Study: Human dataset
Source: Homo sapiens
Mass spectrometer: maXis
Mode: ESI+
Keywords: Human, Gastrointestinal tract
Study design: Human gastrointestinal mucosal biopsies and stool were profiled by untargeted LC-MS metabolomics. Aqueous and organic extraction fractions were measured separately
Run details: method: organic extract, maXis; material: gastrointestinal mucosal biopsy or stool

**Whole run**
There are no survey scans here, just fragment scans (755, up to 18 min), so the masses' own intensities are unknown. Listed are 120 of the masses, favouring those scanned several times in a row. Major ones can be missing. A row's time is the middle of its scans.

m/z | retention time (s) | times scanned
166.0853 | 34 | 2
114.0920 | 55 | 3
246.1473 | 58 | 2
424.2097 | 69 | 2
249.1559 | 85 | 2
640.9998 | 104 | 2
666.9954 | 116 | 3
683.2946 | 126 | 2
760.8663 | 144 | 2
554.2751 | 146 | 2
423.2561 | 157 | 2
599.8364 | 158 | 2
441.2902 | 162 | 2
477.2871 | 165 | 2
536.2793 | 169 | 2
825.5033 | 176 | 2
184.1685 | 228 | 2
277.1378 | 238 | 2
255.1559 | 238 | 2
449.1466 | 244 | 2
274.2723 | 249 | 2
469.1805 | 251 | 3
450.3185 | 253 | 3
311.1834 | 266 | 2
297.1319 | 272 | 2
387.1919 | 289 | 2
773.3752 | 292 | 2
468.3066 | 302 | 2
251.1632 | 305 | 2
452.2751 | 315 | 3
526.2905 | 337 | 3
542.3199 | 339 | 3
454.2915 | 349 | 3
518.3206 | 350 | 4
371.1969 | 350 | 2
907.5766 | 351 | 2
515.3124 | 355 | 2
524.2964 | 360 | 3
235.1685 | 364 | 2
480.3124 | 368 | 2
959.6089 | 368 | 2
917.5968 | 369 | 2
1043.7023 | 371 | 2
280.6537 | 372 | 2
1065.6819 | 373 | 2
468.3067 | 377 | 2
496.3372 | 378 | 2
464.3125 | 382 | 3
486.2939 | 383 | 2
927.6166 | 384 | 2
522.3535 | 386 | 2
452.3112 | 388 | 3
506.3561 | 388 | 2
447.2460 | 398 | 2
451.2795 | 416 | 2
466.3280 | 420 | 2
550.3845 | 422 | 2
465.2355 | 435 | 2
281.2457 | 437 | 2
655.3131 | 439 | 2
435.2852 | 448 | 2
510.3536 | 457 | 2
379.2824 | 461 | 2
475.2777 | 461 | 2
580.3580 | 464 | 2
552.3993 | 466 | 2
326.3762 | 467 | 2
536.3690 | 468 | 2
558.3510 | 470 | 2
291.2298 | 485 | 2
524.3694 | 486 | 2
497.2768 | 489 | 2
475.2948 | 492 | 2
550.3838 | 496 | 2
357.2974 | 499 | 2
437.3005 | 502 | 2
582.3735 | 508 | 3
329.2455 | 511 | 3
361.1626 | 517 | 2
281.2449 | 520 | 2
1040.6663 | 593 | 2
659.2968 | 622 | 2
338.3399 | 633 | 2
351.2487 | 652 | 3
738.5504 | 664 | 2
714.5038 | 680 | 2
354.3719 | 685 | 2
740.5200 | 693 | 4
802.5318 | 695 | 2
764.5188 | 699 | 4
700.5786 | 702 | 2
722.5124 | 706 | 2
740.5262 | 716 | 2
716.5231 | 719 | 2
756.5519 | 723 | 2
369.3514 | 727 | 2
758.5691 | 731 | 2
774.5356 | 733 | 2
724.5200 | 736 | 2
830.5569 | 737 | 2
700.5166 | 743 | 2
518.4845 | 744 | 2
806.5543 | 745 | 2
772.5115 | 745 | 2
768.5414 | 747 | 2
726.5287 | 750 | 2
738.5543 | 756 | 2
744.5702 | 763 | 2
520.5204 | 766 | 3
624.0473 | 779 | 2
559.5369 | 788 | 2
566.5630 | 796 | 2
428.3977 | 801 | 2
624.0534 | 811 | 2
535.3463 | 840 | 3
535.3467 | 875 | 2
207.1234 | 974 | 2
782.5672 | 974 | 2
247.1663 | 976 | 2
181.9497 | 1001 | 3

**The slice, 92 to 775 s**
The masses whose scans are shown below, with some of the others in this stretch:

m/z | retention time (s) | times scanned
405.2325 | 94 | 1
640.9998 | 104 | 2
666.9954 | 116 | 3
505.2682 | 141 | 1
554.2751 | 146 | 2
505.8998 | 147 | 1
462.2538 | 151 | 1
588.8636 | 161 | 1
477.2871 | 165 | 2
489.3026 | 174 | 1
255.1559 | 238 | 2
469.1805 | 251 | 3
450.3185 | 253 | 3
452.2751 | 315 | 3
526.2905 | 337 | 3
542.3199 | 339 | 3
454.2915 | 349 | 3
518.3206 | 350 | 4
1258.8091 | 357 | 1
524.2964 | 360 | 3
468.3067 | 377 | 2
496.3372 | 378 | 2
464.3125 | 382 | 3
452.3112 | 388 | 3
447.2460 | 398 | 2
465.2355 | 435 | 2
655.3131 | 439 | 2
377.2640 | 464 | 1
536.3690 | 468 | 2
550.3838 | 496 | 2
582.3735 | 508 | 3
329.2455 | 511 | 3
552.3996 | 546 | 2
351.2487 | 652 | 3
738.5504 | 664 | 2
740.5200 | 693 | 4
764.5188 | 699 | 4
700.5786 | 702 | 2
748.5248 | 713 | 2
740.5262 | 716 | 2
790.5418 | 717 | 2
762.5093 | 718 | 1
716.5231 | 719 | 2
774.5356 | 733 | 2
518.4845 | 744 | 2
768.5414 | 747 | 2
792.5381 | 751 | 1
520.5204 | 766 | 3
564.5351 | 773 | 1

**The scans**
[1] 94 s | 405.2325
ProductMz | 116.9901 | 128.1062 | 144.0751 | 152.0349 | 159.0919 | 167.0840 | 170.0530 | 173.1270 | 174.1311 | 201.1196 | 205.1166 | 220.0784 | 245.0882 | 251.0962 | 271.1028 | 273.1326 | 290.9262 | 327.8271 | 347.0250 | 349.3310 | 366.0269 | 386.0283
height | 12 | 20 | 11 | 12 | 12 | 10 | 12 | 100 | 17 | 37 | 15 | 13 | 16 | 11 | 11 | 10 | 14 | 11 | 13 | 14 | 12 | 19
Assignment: Low-mass fragments fit 144.0751 C5H10N3O2+.

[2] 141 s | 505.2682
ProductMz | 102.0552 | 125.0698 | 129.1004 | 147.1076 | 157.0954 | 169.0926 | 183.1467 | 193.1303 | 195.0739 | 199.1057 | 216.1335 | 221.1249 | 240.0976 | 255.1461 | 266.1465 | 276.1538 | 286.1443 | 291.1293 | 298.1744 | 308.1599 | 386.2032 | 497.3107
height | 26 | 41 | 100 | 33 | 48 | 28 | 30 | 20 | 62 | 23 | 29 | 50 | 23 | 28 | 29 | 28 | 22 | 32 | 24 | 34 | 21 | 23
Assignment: Low-mass fragments fit 102.0552 C4H8NO2+.

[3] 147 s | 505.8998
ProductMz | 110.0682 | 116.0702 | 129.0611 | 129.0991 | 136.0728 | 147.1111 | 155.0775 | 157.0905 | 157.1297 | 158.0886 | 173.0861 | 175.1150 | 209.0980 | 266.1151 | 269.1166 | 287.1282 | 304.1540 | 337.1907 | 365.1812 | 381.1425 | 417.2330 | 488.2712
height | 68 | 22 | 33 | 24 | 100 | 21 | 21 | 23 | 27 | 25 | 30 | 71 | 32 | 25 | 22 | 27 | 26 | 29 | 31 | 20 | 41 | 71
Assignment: Low-mass fragments fit 147.1111 C6H15N2O2+, 116.0702 C5H10NO2+.

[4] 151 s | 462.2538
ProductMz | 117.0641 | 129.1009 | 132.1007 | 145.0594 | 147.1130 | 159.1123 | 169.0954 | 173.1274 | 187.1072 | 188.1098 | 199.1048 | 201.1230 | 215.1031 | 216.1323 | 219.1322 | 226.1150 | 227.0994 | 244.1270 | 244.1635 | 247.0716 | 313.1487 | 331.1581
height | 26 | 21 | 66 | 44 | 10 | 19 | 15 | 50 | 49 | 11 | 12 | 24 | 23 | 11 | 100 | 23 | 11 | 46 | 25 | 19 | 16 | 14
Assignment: Ion C19H36N5O8+, likely [M+H]+ of C19H35N5O8; structure open. (p = 0.94).
Assigned peaks: 117.0641 = C4H9N2O2+ | 129.1009 = C6H13N2O+ | 132.1007 = C6H14NO2+ | 145.0594 = C5H9N2O3+ | 147.1130 = C6H15N2O2+ | 159.1123 = C7H15N2O2+ | 169.0954 = C8H13N2O2+ | 173.1274 = C8H17N2O2+ | 187.1072 = C8H15N2O3+ | 201.1230 = C9H17N2O3+ | 216.1323 = C9H18N3O3+ | 219.1322 = C9H19N2O4+ | 244.1270 = C10H18N3O4+ | 244.1635 = C11H22N3O3+ | 313.1487 = C13H21N4O5+ | 331.1581 = C13H23N4O6+

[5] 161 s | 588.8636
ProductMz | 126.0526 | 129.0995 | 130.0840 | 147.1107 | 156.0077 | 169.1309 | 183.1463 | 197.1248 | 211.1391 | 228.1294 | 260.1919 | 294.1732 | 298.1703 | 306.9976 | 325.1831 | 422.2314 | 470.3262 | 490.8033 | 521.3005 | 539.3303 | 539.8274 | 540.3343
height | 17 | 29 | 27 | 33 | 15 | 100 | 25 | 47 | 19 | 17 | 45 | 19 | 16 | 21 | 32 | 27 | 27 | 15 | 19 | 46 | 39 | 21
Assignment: Low-mass fragments fit 147.1107 C6H15N2O2+.

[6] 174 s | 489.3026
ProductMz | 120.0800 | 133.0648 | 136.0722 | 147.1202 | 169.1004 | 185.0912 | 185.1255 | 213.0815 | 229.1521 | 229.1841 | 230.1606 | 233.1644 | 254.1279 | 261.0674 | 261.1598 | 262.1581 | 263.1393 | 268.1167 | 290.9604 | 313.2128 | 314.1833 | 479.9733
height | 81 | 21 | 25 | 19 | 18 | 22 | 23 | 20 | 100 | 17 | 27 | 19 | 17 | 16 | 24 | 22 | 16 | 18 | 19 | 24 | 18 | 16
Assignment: Ion formula probably C26H41N4O5+. A better scan would help confirm this. (p = 0.85).
Assigned peaks: 120.0800 = C8H10N+ | 133.0648 = C9H9O+ | 169.1004 = C13H13+ | 185.0912 = C8H13N2O3+ | 229.1521 = C11H21N2O3+ | 233.1644 = C14H21N2O+ | 254.1279 = C15H16N3O+ | 261.1598 = C15H21N2O2+ | 262.1581 = C19H20N+ | 268.1167 = C13H18NO5+ | 314.1833 = C18H24N3O2+

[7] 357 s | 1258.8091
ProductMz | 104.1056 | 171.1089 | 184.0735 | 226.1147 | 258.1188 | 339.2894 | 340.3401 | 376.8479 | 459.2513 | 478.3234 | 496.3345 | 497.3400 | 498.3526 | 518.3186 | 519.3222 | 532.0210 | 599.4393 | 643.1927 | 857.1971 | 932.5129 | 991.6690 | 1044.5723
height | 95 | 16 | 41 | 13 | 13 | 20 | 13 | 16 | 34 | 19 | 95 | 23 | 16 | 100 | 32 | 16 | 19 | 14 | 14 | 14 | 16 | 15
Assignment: Low-mass fragments fit 104.1056 C5H14NO+. Often a marker: 104.1056 (choline); isomers are possible.

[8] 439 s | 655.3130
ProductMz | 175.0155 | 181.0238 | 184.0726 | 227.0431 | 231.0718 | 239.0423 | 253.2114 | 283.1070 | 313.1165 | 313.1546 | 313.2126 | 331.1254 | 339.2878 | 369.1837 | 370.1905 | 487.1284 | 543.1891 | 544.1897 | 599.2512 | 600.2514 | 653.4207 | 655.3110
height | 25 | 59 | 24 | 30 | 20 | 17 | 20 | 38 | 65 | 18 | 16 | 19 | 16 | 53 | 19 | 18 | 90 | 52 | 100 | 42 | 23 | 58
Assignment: Formula only (level 4): C35H39FN8O4, [M+H]+.
Assigned peaks: 181.0238 = C7H5N2O4+ | 543.1891 = C27H24FN8O4+ | 599.2512 = C31H32FN8O4+ (loss of C4H8) | 655.3110 = C35H40FN8O4+ (precursor)

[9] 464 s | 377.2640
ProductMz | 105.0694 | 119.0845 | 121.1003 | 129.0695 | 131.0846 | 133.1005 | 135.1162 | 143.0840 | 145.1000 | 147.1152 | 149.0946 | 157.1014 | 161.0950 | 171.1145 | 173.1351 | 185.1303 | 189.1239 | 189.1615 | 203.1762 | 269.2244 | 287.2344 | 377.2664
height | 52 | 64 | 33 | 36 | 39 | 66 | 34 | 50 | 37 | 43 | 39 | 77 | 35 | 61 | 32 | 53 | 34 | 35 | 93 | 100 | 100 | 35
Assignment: Low-mass fragments fit 157.1014 C12H13+, 145.1000 C11H13+, 135.1162 C10H15+, 133.1005 C10H13+, 131.0846 C10H11+, 129.0695 C10H9+, 121.1003 C9H13+, 119.0845 C9H11+, 105.0694 C8H9+.

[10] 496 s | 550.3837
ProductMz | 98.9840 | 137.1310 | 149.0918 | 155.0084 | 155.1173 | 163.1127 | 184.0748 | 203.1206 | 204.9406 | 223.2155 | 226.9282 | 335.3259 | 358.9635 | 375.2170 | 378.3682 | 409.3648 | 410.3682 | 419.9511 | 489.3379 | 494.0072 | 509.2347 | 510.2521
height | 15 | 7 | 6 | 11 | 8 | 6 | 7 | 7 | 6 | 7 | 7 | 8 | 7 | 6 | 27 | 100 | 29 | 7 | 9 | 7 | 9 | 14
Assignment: Ion formula probably C28H57NO7P+. (p = 0.77). Class: Glycerophospholipids.
Assigned peaks: 98.9840 = H4O4P+ | 137.1310 = C10H17+ | 155.0084 = C3H8O5P+ | 184.0748 = C12H10NO+ | 335.3259 = C23H43O+ | 378.3682 = C25H48NO+ | 409.3648 = C26H49O3+

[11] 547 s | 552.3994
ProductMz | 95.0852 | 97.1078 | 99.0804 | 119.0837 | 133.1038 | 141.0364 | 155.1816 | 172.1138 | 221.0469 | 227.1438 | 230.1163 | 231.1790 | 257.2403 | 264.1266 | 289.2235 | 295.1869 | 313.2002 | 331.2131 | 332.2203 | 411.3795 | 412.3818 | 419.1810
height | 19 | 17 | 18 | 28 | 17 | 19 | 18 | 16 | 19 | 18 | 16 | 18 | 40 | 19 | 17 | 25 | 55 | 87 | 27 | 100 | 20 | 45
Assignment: Fragments are those of a lysophosphatidylethanolamine. Mass fits LPE 23:0, C28H58NO7P, as [M+H]+.
Assigned peaks: 95.0852 = C7H11+ | 99.0804 = C6H11O+ | 119.0837 = C9H11+ | 230.1163 = C14H16NO2+ | 295.1869 = C17H27O4+ | 411.3795 = C26H51O3+

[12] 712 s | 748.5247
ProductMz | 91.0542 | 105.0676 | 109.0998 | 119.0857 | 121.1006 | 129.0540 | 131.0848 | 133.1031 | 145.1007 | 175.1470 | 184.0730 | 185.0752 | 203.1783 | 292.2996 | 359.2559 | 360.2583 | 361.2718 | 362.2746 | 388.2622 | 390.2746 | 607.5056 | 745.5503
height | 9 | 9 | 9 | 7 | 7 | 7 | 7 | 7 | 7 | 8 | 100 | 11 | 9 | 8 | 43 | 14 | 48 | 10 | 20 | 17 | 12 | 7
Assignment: Composition C43H75NO7P+; not identified further. (p = 1.00). Class: Glycerophospholipids.
Assigned peaks: 91.0542 = C7H7+ | 109.0998 = C8H13+ | 119.0857 = C9H11+ | 121.1006 = C9H13+ | 129.0540 = C6H9O3+ | 131.0848 = C10H11+ | 145.1007 = C11H13+ | 175.1470 = C13H19+ | 203.1783 = C15H23+ | 292.2996 = C20H38N+ | 359.2559 = C23H35O3+ | 361.2718 = C23H37O3+ | 388.2622 = C27H34NO+ | 607.5056 = C41H67O3+

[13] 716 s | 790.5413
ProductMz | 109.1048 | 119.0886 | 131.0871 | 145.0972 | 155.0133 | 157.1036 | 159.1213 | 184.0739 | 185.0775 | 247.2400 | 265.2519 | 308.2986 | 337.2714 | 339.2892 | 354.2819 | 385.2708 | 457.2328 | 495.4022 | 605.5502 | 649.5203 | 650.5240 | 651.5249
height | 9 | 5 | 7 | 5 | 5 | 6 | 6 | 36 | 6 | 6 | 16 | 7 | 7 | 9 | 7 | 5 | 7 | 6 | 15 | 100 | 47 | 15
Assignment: Composition C45H77NO8P+; not identified further. (p = 0.97). Class: Glycerophospholipids.
Assigned peaks: 247.2400 = C18H31+ | 265.2519 = C18H33O+ | 337.2714 = C21H37O3+ | 339.2892 = C21H39O3+ | 457.2328 = C23H38O7P+ | 495.4022 = C30H55O5+ | 649.5203 = C43H69O4+

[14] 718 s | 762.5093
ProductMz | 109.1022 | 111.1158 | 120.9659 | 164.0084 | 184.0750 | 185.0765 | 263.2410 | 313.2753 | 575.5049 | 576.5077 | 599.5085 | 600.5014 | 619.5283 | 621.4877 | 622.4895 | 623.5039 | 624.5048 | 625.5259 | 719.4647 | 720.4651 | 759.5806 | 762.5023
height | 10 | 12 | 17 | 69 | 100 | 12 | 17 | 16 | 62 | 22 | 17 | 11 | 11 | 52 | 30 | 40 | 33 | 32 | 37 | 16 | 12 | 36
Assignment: Ion formula probably C41H74NNaO8P+. (p = 0.59). Class: Glycerophospholipids.
Assigned peaks: 111.1158 = C8H15+ | 184.0750 = C12H10NO+ | 625.5259 = C38H74O4P+ | 762.5023 = C41H74NNaO8P+ (precursor)

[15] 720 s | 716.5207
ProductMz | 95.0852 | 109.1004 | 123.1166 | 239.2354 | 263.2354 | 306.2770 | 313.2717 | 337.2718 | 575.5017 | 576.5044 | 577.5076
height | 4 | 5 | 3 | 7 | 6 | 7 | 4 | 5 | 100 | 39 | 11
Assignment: Level 3: PE 34:2 | C39H74NO8P | [M+H]+.
Assigned peaks: 95.0852 = C7H11+ | 109.1004 = C8H13+ | 239.2354 = C16H31O+ | 263.2354 = C18H31O+ | 306.2770 = C20H36NO+ | 313.2717 = C19H37O3+ | 337.2718 = C21H37O3+ | 575.5017 = C37H67O4+

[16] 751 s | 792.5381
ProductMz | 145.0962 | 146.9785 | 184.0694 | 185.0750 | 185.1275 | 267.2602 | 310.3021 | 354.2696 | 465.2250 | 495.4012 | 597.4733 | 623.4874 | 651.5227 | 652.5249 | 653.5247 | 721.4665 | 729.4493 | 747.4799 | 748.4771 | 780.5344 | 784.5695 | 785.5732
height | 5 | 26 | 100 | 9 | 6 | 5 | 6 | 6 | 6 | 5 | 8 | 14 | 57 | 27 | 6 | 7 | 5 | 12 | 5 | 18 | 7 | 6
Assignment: Mass differences fit C2H7N to 747.4799, C2H8NO4P to 651.5227.

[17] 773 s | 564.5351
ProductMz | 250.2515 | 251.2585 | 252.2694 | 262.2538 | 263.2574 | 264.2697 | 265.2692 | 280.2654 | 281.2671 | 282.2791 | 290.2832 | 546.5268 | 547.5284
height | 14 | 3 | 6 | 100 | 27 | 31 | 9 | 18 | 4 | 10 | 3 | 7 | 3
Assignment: [M+H]+ of Cer 36:2;O2, C36H69NO3 (rule-based lipid annotation). Sum composition; the individual chains are not resolved.
Assigned peaks: 250.2515 = C17H32N+ | 282.2791 = C18H36NO+

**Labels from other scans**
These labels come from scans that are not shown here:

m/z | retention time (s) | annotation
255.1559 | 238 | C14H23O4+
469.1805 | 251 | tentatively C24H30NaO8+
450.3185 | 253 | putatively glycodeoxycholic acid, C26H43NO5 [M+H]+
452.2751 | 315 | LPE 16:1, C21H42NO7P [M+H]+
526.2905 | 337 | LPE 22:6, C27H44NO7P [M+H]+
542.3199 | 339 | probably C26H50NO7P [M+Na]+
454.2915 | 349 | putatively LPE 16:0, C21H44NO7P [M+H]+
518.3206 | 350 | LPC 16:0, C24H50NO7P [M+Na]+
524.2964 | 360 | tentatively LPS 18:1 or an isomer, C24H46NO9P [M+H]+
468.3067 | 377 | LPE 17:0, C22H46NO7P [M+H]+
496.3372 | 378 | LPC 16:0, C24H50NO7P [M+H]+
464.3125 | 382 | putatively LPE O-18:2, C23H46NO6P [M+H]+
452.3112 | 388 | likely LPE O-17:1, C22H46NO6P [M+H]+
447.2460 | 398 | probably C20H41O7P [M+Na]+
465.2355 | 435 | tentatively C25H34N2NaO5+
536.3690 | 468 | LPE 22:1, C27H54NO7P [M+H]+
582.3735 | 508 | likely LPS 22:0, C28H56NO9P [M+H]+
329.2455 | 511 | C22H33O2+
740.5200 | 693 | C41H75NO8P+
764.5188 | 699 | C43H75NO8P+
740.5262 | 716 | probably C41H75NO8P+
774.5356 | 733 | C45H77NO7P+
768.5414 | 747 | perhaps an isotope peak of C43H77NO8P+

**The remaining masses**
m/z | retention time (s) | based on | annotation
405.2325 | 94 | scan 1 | unassigned
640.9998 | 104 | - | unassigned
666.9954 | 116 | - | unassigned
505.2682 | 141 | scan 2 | unassigned
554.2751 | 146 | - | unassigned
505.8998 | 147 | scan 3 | unassigned
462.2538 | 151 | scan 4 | probably C19H35N5O8 [M+H]+
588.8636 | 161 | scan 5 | unassigned
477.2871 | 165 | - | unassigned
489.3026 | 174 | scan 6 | tentatively C26H41N4O5+
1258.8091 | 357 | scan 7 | unassigned
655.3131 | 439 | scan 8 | probably C35H39FN8O4 [M+H]+
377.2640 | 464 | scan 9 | unassigned
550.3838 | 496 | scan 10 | tentatively C28H57NO7P+
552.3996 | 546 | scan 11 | LPE 23:0, C28H58NO7P [M+H]+
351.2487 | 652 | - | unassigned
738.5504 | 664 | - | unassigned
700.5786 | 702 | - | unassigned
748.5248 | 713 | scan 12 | C43H75NO7P+
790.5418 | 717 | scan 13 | C45H77NO8P+
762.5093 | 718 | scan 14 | tentatively C41H74NNaO8P+
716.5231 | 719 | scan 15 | PE 34:2, C39H74NO8P [M+H]+
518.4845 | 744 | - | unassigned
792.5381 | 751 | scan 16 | unassigned
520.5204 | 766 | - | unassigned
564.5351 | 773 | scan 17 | Cer 36:2;O2, C36H69NO3 [M+H]+